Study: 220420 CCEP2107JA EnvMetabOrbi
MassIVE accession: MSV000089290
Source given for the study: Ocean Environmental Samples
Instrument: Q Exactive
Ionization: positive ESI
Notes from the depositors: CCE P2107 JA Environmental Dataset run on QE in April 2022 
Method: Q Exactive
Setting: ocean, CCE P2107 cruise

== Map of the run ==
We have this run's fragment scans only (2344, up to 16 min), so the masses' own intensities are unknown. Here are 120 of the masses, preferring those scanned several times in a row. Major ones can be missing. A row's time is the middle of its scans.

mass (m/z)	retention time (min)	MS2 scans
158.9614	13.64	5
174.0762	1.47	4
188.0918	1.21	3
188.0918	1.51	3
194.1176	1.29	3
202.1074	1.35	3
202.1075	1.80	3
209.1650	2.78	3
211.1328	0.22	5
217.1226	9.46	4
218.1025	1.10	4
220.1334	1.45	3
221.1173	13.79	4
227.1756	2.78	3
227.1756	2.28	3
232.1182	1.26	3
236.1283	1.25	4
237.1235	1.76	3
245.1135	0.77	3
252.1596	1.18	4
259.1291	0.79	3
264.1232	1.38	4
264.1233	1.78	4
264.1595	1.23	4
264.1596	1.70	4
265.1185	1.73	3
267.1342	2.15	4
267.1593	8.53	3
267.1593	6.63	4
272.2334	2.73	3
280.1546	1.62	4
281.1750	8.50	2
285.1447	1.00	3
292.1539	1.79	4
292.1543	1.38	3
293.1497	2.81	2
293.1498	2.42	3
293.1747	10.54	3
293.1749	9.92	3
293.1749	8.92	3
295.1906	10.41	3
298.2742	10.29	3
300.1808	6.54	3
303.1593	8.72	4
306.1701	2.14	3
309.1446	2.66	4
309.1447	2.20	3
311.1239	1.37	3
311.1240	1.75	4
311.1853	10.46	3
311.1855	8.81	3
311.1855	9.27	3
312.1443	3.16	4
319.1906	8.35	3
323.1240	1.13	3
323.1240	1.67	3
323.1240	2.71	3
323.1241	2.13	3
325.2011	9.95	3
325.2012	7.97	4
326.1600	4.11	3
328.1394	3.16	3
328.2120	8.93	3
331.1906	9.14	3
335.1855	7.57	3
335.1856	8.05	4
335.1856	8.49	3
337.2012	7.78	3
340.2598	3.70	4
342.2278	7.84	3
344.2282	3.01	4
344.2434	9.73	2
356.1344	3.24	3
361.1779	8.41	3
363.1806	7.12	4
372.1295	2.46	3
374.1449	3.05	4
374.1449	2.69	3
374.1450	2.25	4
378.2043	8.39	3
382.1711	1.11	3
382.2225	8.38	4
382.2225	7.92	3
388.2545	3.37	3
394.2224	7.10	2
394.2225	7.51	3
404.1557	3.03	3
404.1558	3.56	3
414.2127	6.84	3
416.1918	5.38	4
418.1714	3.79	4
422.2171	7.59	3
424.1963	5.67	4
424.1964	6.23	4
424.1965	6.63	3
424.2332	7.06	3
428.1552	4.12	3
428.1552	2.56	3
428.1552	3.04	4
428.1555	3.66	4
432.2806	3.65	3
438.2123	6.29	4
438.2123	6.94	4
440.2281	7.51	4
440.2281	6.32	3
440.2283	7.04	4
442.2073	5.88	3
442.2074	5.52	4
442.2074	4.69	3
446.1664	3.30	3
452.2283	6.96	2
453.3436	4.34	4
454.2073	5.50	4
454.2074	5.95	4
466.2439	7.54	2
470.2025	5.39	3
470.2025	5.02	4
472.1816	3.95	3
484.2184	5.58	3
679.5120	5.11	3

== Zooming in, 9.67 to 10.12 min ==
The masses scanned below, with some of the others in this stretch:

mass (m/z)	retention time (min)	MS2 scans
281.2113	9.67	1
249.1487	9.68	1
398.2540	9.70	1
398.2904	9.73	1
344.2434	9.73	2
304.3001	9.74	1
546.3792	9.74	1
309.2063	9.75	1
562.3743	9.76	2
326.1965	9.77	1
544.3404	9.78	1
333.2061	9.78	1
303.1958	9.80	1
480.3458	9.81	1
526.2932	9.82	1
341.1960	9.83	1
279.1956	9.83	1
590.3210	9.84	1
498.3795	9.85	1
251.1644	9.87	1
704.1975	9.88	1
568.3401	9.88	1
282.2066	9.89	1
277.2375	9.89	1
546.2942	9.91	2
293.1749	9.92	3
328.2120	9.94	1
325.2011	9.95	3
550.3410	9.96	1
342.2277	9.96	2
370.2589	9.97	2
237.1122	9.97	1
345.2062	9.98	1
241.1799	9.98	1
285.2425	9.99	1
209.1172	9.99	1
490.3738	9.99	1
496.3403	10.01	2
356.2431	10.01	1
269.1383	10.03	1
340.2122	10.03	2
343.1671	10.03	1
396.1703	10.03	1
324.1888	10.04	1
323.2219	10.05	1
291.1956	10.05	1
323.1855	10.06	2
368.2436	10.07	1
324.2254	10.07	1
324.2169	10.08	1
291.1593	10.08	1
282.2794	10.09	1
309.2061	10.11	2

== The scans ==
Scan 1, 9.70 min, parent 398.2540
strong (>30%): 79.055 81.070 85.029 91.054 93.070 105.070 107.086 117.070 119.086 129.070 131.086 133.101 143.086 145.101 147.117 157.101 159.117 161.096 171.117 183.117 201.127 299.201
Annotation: Ion formula C21H36NO6+; adduct and structure open.
Fragment ions: 79.055 C6H7+ | 81.070 C6H9+ | 85.029 C4H5O2+ | 91.054 C7H7+ | 93.070 C7H9+ | 105.070 C8H9+ | 107.086 C8H11+ | 117.070 C9H9+ | 119.086 C9H11+ | 129.070 C10H9+ | 131.086 C10H11+ | 133.101 C10H13+ | 143.086 C11H11+ | 145.101 C11H13+ | 147.117 C11H15+ | 157.101 C12H13+ | 159.117 C12H15+ | 161.096 C11H13O+ | 171.117 C13H15+ | 183.117 C14H15+ | 201.127 C14H17O+ | 299.201 C20H27O2+

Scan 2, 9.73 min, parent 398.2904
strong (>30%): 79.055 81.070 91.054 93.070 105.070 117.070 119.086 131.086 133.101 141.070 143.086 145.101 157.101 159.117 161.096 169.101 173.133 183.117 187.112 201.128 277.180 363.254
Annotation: Ion C22H40NO5+, likely [M+NH4]+ of C22H36O5; structure open.
Fragment ions: 79.055 C6H7+ | 81.070 C6H9+ | 91.054 C7H7+ | 93.070 C7H9+ | 105.070 C8H9+ | 117.070 C9H9+ | 119.086 C9H11+ | 131.086 C10H11+ | 133.101 C10H13+ | 141.070 C11H9+ | 143.086 C11H11+ | 145.101 C11H13+ | 157.101 C12H13+ | 159.117 C12H15+ | 161.096 C11H13O+ | 169.101 C13H13+ | 173.133 C13H17+ | 183.117 C14H15+ | 187.112 C13H15O+ | 201.128 C14H17O+ | 363.254 C22H35O4+ loss of H2O + NH3

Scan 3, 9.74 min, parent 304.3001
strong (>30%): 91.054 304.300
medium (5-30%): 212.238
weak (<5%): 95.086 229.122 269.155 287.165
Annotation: [M]+ of C21H38N: Benzododecinium, CCCCCCCCCCCC[N+](C)(C)Cc1ccccc1, or an isomer much like it. Class: Benzene and substituted derivatives.
Fragment ions: 91.054 C7H7+ | 95.086 C7H11+ | 212.238 C14H30N+ loss of C7H8 | 304.300 C21H38N+ precursor

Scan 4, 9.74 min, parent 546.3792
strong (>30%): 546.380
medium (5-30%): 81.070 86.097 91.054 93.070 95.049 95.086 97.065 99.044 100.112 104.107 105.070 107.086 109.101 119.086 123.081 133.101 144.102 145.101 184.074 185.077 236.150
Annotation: Lipid: LDGTS 22:6 (C32H51NO6, [M+H]+). The chain is known only by its carbons and double bonds.
Fragment ions: 81.070 C6H9+ | 91.054 C7H7+ | 93.070 C7H9+ | 95.049 C6H7O+ | 95.086 C7H11+ | 97.065 C6H9O+ | 99.044 C5H7O2+ | 100.112 C6H14N+ | 105.070 C8H9+ | 107.086 C8H11+ | 109.101 C8H13+ | 119.086 C9H11+ | 123.081 C8H11O+ | 133.101 C10H13+ | 144.102 C7H14NO2+ | 145.101 C11H13+ | 236.150 C10H22NO5+ | 546.380 C32H52NO6+ precursor

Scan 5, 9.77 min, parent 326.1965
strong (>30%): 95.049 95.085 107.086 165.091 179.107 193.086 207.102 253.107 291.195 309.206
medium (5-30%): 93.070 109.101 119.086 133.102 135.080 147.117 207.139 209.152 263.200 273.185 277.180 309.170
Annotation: Ion C17H28NO5+, likely [M+NH4]+ of C17H24O5; structure open.
Fragment ions: 93.070 C7H9+ | 95.049 C6H7O+ | 95.085 C7H11+ | 107.086 C8H11+ | 109.101 C8H13+ | 119.086 C9H11+ | 133.102 C10H13+ | 135.080 C9H11O+ | 147.117 C11H15+ | 165.091 C10H13O2+ | 179.107 C11H15O2+ | 193.086 C11H13O3+ | 207.102 C12H15O3+ | 207.139 C13H19O2+ | 253.107 C13H17O5+ loss of C4H11N | 309.170 C17H25O5+ loss of NH3

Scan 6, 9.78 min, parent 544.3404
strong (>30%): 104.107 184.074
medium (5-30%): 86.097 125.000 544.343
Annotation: Level 3: LPC 20:4 | C28H50NO7P | [M+H]+. Double-bond position and branching are not determined.
Fragment ions: 86.097 C5H12N+ | 104.107 C5H14NO+ | 125.000 C2H6O4P+ | 184.074 C5H15NO4P+ | 544.343 C28H51NO7P+ precursor

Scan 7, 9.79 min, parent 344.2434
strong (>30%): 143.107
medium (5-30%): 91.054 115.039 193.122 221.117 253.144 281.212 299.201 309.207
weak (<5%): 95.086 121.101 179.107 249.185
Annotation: Tentative composition C18H34NO5+.
Fragment ions: 91.054 C7H7+ | 95.086 C7H11+ | 115.039 C5H7O3+ | 121.101 C9H13+ | 143.107 C8H15O2+ | 179.107 C11H15O2+ | 249.185 C16H25O2+ | 281.212 C17H29O3+ loss of CH5NO2 | 309.207 C18H29O4+ loss of H2O + NH3

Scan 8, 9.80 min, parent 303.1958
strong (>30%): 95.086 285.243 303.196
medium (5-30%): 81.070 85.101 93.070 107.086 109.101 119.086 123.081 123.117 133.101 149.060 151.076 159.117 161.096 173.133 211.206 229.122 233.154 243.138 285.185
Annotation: Ion formula C19H27O3+; adduct and structure open.
Fragment ions: 81.070 C6H9+ | 85.101 C6H13+ | 93.070 C7H9+ | 95.086 C7H11+ | 107.086 C8H11+ | 109.101 C8H13+ | 119.086 C9H11+ | 123.081 C8H11O+ | 123.117 C9H15+ | 133.101 C10H13+ | 149.060 C9H9O2+ | 151.076 C9H11O2+ | 159.117 C12H15+ | 161.096 C11H13O+ | 173.133 C13H17+ | 229.122 C15H17O2+ loss of C4H10O | 233.154 C15H21O2+ loss of C4H6O | 243.138 C16H19O2+ loss of C3H8O | 285.185 C19H25O2+ loss of H2O | 303.196 C19H27O3+ precursor

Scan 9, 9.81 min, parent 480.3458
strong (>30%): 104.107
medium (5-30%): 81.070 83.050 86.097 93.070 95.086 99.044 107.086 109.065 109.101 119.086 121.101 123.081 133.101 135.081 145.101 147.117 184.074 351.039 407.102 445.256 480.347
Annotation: Probably LPC O-16:1, C24H50NO6P, as [M+H]+.
Fragment ions: 81.070 C6H9+ | 83.050 C5H7O+ | 86.097 C5H12N+ | 93.070 C7H9+ | 95.086 C7H11+ | 99.044 C5H7O2+ | 104.107 C5H14NO+ | 107.086 C8H11+ | 109.065 C7H9O+ | 109.101 C8H13+ | 119.086 C9H11+ | 121.101 C9H13+ | 123.081 C8H11O+ | 133.101 C10H13+ | 135.081 C9H11O+ | 145.101 C11H13+ | 147.117 C11H15+ | 184.074 C5H15NO4P+ | 480.347 C24H51NO6P+ precursor

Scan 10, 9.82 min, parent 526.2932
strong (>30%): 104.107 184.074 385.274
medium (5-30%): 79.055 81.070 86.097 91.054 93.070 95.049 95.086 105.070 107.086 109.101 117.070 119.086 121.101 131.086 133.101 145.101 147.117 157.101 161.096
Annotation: Ion formula C27H45NO7P+; adduct and structure open.
Fragment ions: 79.055 C6H7+ | 81.070 C6H9+ | 86.097 C5H12N+ | 91.054 C7H7+ | 93.070 C7H9+ | 95.049 C6H7O+ | 95.086 C7H11+ | 104.107 C5H14NO+ | 105.070 C8H9+ | 107.086 C8H11+ | 109.101 C8H13+ | 117.070 C9H9+ | 119.086 C9H11+ | 121.101 C9H13+ | 131.086 C10H11+ | 133.101 C10H13+ | 145.101 C11H13+ | 147.117 C11H15+ | 157.101 C12H13+ | 161.096 C11H13O+ | 184.074 C5H15NO4P+ | 385.274 C25H37O3+

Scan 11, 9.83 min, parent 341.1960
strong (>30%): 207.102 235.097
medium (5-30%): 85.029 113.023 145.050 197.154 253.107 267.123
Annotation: Ion C18H29O6+, likely [M+H]+ of C18H28O6; structure open.
Fragment ions: 85.029 C4H5O2+ | 113.023 C5H5O3+ | 145.050 C6H9O4+ | 197.154 C12H21O2+ | 207.102 C12H15O3+ | 253.107 C13H17O5+ loss of C5H12O | 267.123 C14H19O5+ loss of C4H10O

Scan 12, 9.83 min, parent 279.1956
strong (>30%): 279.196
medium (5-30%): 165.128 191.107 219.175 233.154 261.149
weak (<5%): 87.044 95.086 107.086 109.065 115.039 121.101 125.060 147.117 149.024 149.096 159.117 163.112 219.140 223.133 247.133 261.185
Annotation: Ion formula C17H27O3+; adduct and structure open.
Fragment ions: 87.044 C4H7O2+ | 95.086 C7H11+ | 107.086 C8H11+ | 109.065 C7H9O+ | 115.039 C5H7O3+ | 121.101 C9H13+ | 125.060 C7H9O2+ | 147.117 C11H15+ | 149.096 C10H13O+ | 159.117 C12H15+ | 163.112 C11H15O+ | 165.128 C11H17O+ | 191.107 C12H15O2+ loss of C5H12O | 219.175 C15H23O+ loss of C2H4O2 | 223.133 C13H19O3+ loss of C4H8 | 233.154 C15H21O2+ loss of C2H6O | 261.185 C17H25O2+ loss of H2O | 279.196 C17H27O3+ precursor

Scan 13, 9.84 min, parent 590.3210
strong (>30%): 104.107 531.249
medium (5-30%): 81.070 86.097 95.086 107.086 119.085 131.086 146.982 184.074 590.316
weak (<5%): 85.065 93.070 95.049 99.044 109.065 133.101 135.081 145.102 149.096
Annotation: Tentatively the lipid LPC 22:6 (C30H50NO7P, [M+Na]+).
Fragment ions: 81.070 C6H9+ | 85.065 C5H9O+ | 86.097 C5H12N+ | 93.070 C7H9+ | 95.049 C6H7O+ | 95.086 C7H11+ | 99.044 C5H7O2+ | 104.107 C5H14NO+ | 107.086 C8H11+ | 109.065 C7H9O+ | 119.085 C9H11+ | 131.086 C10H11+ | 133.101 C10H13+ | 135.081 C9H11O+ | 145.102 C11H13+ | 146.982 C2H5NaO4P+ | 149.096 C10H13O+ | 531.249 C27H41NaO7P+ loss of C3H9N | 590.316 C30H50NNaO7P+ precursor

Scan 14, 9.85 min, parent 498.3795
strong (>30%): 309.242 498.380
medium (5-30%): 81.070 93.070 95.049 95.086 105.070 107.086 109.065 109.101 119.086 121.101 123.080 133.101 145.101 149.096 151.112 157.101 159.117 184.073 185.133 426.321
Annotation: Level 4: C28H52NO6+.
Fragment ions: 81.070 C6H9+ | 93.070 C7H9+ | 95.049 C6H7O+ | 95.086 C7H11+ | 105.070 C8H9+ | 107.086 C8H11+ | 109.065 C7H9O+ | 109.101 C8H13+ | 119.086 C9H11+ | 121.101 C9H13+ | 123.080 C8H11O+ | 133.101 C10H13+ | 145.101 C11H13+ | 149.096 C10H13O+ | 151.112 C10H15O+ | 157.101 C12H13+ | 159.117 C12H15+ | 185.133 C14H17+ | 309.242 C19H33O3+ | 426.321 C24H44NO5+ loss of C4H8O | 498.380 C28H52NO6+ precursor

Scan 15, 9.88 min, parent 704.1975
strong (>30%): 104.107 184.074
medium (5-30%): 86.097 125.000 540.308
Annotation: Tentative formulas, best first: C36H34NO14+ 0.53. Under C36H34NO14+: fragment formulas: 104.107 C5H14NO+, 86.097 C5H12N+.

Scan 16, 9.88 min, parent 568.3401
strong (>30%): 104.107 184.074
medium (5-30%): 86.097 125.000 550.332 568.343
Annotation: Appears at about the same time as scan 13, and together they fit one molecule, C30H50NO7P, as [M+Na]+ there and [M+H]+ here. LPC 22:6, C30H50NO7P, [M+H]+; lysophosphatidylcholine by its class-specific fragments.
Fragment ions: 86.097 C5H12N+ | 104.107 C5H14NO+ | 125.000 C2H6O4P+ | 184.074 C5H15NO4P+ | 568.343 C30H51NO7P+ precursor

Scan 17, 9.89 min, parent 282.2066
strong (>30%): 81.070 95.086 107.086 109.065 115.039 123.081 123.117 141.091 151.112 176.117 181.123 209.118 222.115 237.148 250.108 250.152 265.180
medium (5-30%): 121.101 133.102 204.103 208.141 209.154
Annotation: Tentative composition C16H28NO3+.
Fragment ions: 81.070 C6H9+ | 95.086 C7H11+ | 107.086 C8H11+ | 109.065 C7H9O+ | 115.039 C5H7O3+ | 121.101 C9H13+ | 123.081 C8H11O+ | 123.117 C9H15+ | 133.102 C10H13+ | 141.091 C8H13O2+ | 151.112 C10H15O+ | 181.123 C11H17O2+ | 209.118 C12H17O3+ loss of C4H11N | 209.154 C13H21O2+ loss of C3H7NO | 237.148 C14H21O3+ loss of C2H7N | 265.180 C16H25O3+ loss of NH3

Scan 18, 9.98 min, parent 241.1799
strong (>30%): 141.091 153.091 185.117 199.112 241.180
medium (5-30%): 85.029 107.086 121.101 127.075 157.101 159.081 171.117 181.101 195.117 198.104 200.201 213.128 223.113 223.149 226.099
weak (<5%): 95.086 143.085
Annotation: Ion C14H25O3+, likely [M+H]+ of C14H24O3; structure open.
Fragment ions: 85.029 C4H5O2+ | 95.086 C7H11+ | 107.086 C8H11+ | 121.101 C9H13+ | 127.075 C7H11O2+ | 141.091 C8H13O2+ | 143.085 C11H11+ | 153.091 C9H13O2+ loss of C5H12O | 157.101 C12H13+ | 171.117 C13H15+ | 185.117 C10H17O3+ loss of C4H8 | 241.180 C14H25O3+ precursor

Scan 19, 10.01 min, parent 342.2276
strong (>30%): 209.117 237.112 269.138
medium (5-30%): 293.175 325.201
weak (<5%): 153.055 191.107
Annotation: Ion C18H32NO5+, likely [M+NH4]+ of C18H28O5; structure open.
Fragment ions: 153.055 C8H9O3+ | 209.117 C12H17O3+ | 269.138 C14H21O5+ loss of C4H11N | 293.175 C17H25O4+ | 325.201 C18H29O5+ loss of NH3

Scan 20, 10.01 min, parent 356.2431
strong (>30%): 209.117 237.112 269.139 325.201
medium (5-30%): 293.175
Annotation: Tentative composition C19H34NO5+. This ion alone may not settle the call.
Fragment ions: 209.117 C12H17O3+ | 269.139 C14H21O5+ loss of C5H13N | 293.175 C17H25O4+ | 325.201 C18H29O5+ loss of CH5N

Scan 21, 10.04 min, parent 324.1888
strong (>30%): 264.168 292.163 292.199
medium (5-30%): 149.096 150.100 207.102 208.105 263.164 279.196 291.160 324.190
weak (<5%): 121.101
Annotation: Ion formula C18H27O5+; adduct and structure open. The selected precursor is its M+1 isotope peak.

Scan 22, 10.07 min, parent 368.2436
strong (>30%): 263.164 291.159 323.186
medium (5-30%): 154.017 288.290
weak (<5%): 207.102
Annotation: Ion C20H34NO5+, likely [M+NH4]+ of C20H30O5; structure open.
Fragment ions: 207.102 C12H15O3+ | 263.164 C16H23O3+ | 291.159 C17H23O4+ | 323.186 C18H27O5+ loss of C2H7N

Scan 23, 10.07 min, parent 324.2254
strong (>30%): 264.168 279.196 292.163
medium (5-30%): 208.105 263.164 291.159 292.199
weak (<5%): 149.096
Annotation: Tentative composition C19H31O4+. The selected precursor is its M+1 isotope peak.

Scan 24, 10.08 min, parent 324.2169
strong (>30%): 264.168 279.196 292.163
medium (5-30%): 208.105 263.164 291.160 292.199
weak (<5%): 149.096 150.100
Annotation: Ion formula C18H30NO4+; adduct and structure open. Some main peaks are unassigned, so the spectrum may be mixed.

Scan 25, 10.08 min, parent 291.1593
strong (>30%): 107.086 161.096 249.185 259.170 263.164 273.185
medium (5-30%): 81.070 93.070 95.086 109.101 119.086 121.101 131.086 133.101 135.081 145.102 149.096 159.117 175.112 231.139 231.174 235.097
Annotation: Mass differences fit CO to 263.164, C4H8 to 235.097, C2H4O2 to 231.139, C5H8O4 to 159.117. By mass alone: 159.117 C12H15+, 149.096 C10H13O+, 145.102 C11H13+, 135.081 C9H11O+, 133.101 C10H13+, 131.086 C10H11+, 121.101 C9H13+, 119.086 C9H11+, 109.101 C8H13+, 107.086 C8H11+, 95.086 C7H11+, 93.070 C7H9+, 81.070 C6H9+.

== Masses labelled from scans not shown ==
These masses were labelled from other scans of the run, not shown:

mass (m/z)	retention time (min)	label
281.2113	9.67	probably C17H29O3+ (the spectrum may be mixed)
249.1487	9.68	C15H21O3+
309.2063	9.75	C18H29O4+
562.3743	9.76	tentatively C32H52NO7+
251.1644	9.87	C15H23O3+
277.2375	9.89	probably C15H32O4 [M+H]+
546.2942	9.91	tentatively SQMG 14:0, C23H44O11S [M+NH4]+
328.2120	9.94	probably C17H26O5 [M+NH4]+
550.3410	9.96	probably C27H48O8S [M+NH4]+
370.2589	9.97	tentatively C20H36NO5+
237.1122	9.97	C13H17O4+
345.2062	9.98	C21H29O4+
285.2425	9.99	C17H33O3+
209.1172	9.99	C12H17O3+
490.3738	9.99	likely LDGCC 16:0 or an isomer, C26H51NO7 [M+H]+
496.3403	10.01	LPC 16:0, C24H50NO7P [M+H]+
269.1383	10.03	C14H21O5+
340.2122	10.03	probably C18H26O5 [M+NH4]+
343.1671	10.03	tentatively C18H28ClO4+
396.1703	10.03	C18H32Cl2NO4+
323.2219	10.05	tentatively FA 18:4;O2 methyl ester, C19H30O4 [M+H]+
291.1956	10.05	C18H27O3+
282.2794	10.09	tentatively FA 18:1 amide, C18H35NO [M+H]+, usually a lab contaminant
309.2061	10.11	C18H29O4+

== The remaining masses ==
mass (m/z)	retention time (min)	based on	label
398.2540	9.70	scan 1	C21H36NO6+
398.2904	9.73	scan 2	probably C22H36O5 [M+NH4]+
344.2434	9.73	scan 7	tentatively C18H34NO5+
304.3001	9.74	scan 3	Benzododecinium or an isomer, C21H38N [M]+, usually a lab contaminant
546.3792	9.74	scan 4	LDGTS 22:6, C32H51NO6 [M+H]+
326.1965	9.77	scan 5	probably C17H24O5 [M+NH4]+
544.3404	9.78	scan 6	LPC 20:4, C28H50NO7P [M+H]+
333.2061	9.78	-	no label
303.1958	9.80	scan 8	C19H27O3+
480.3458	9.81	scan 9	likely LPC O-16:1, C24H50NO6P [M+H]+
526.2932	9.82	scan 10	C27H45NO7P+
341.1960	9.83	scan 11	probably C18H28O6 [M+H]+
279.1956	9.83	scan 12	C17H27O3+
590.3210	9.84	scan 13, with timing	probably [M+Na]+ of the molecule that gives 568.3401 (LPC 22:6)
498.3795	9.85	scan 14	C28H52NO6+
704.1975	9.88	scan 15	no label
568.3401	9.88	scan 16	LPC 22:6, C30H50NO7P [M+H]+
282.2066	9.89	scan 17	tentatively C16H28NO3+
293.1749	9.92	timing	probably [M+H-H2O]+ of the molecule that gives 328.2120 (C17H26O5)
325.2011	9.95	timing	probably [M+H]+ of the molecule that gives 342.2277 (C18H28O5)
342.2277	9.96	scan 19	probably C18H28O5 [M+NH4]+
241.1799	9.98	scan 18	probably C14H24O3 [M+H]+
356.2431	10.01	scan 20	tentatively C19H34NO5+
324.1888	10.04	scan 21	perhaps an isotope peak of C18H27O5+
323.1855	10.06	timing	probably [M+H]+ of the molecule that gives 340.2122 (C18H26O5)
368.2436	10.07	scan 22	probably C20H30O5 [M+NH4]+
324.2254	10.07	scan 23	perhaps an isotope peak of C19H31O4+
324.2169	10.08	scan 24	probably C18H30NO4+ (the spectrum may be mixed)
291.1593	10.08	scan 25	no label

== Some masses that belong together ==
- At 9.88 min, 2 masses probably come from one molecule, LPC 22:6 (C30H50NO7P): 568.3401 [M+H]+ and 590.3210 [M+Na]+.
- At 9.94 min, 2 masses probably come from one molecule, C17H26O5: 328.2120 [M+NH4]+ and 293.1749 [M+H-H2O]+.
- At 9.96 min, 2 masses probably come from one molecule, C18H28O5: 342.2277 [M+NH4]+ and 325.2011 [M+H]+.
- At 10.03 min, 2 masses probably come from one molecule, C18H26O5: 340.2122 [M+NH4]+ and 323.1855 [M+H]+.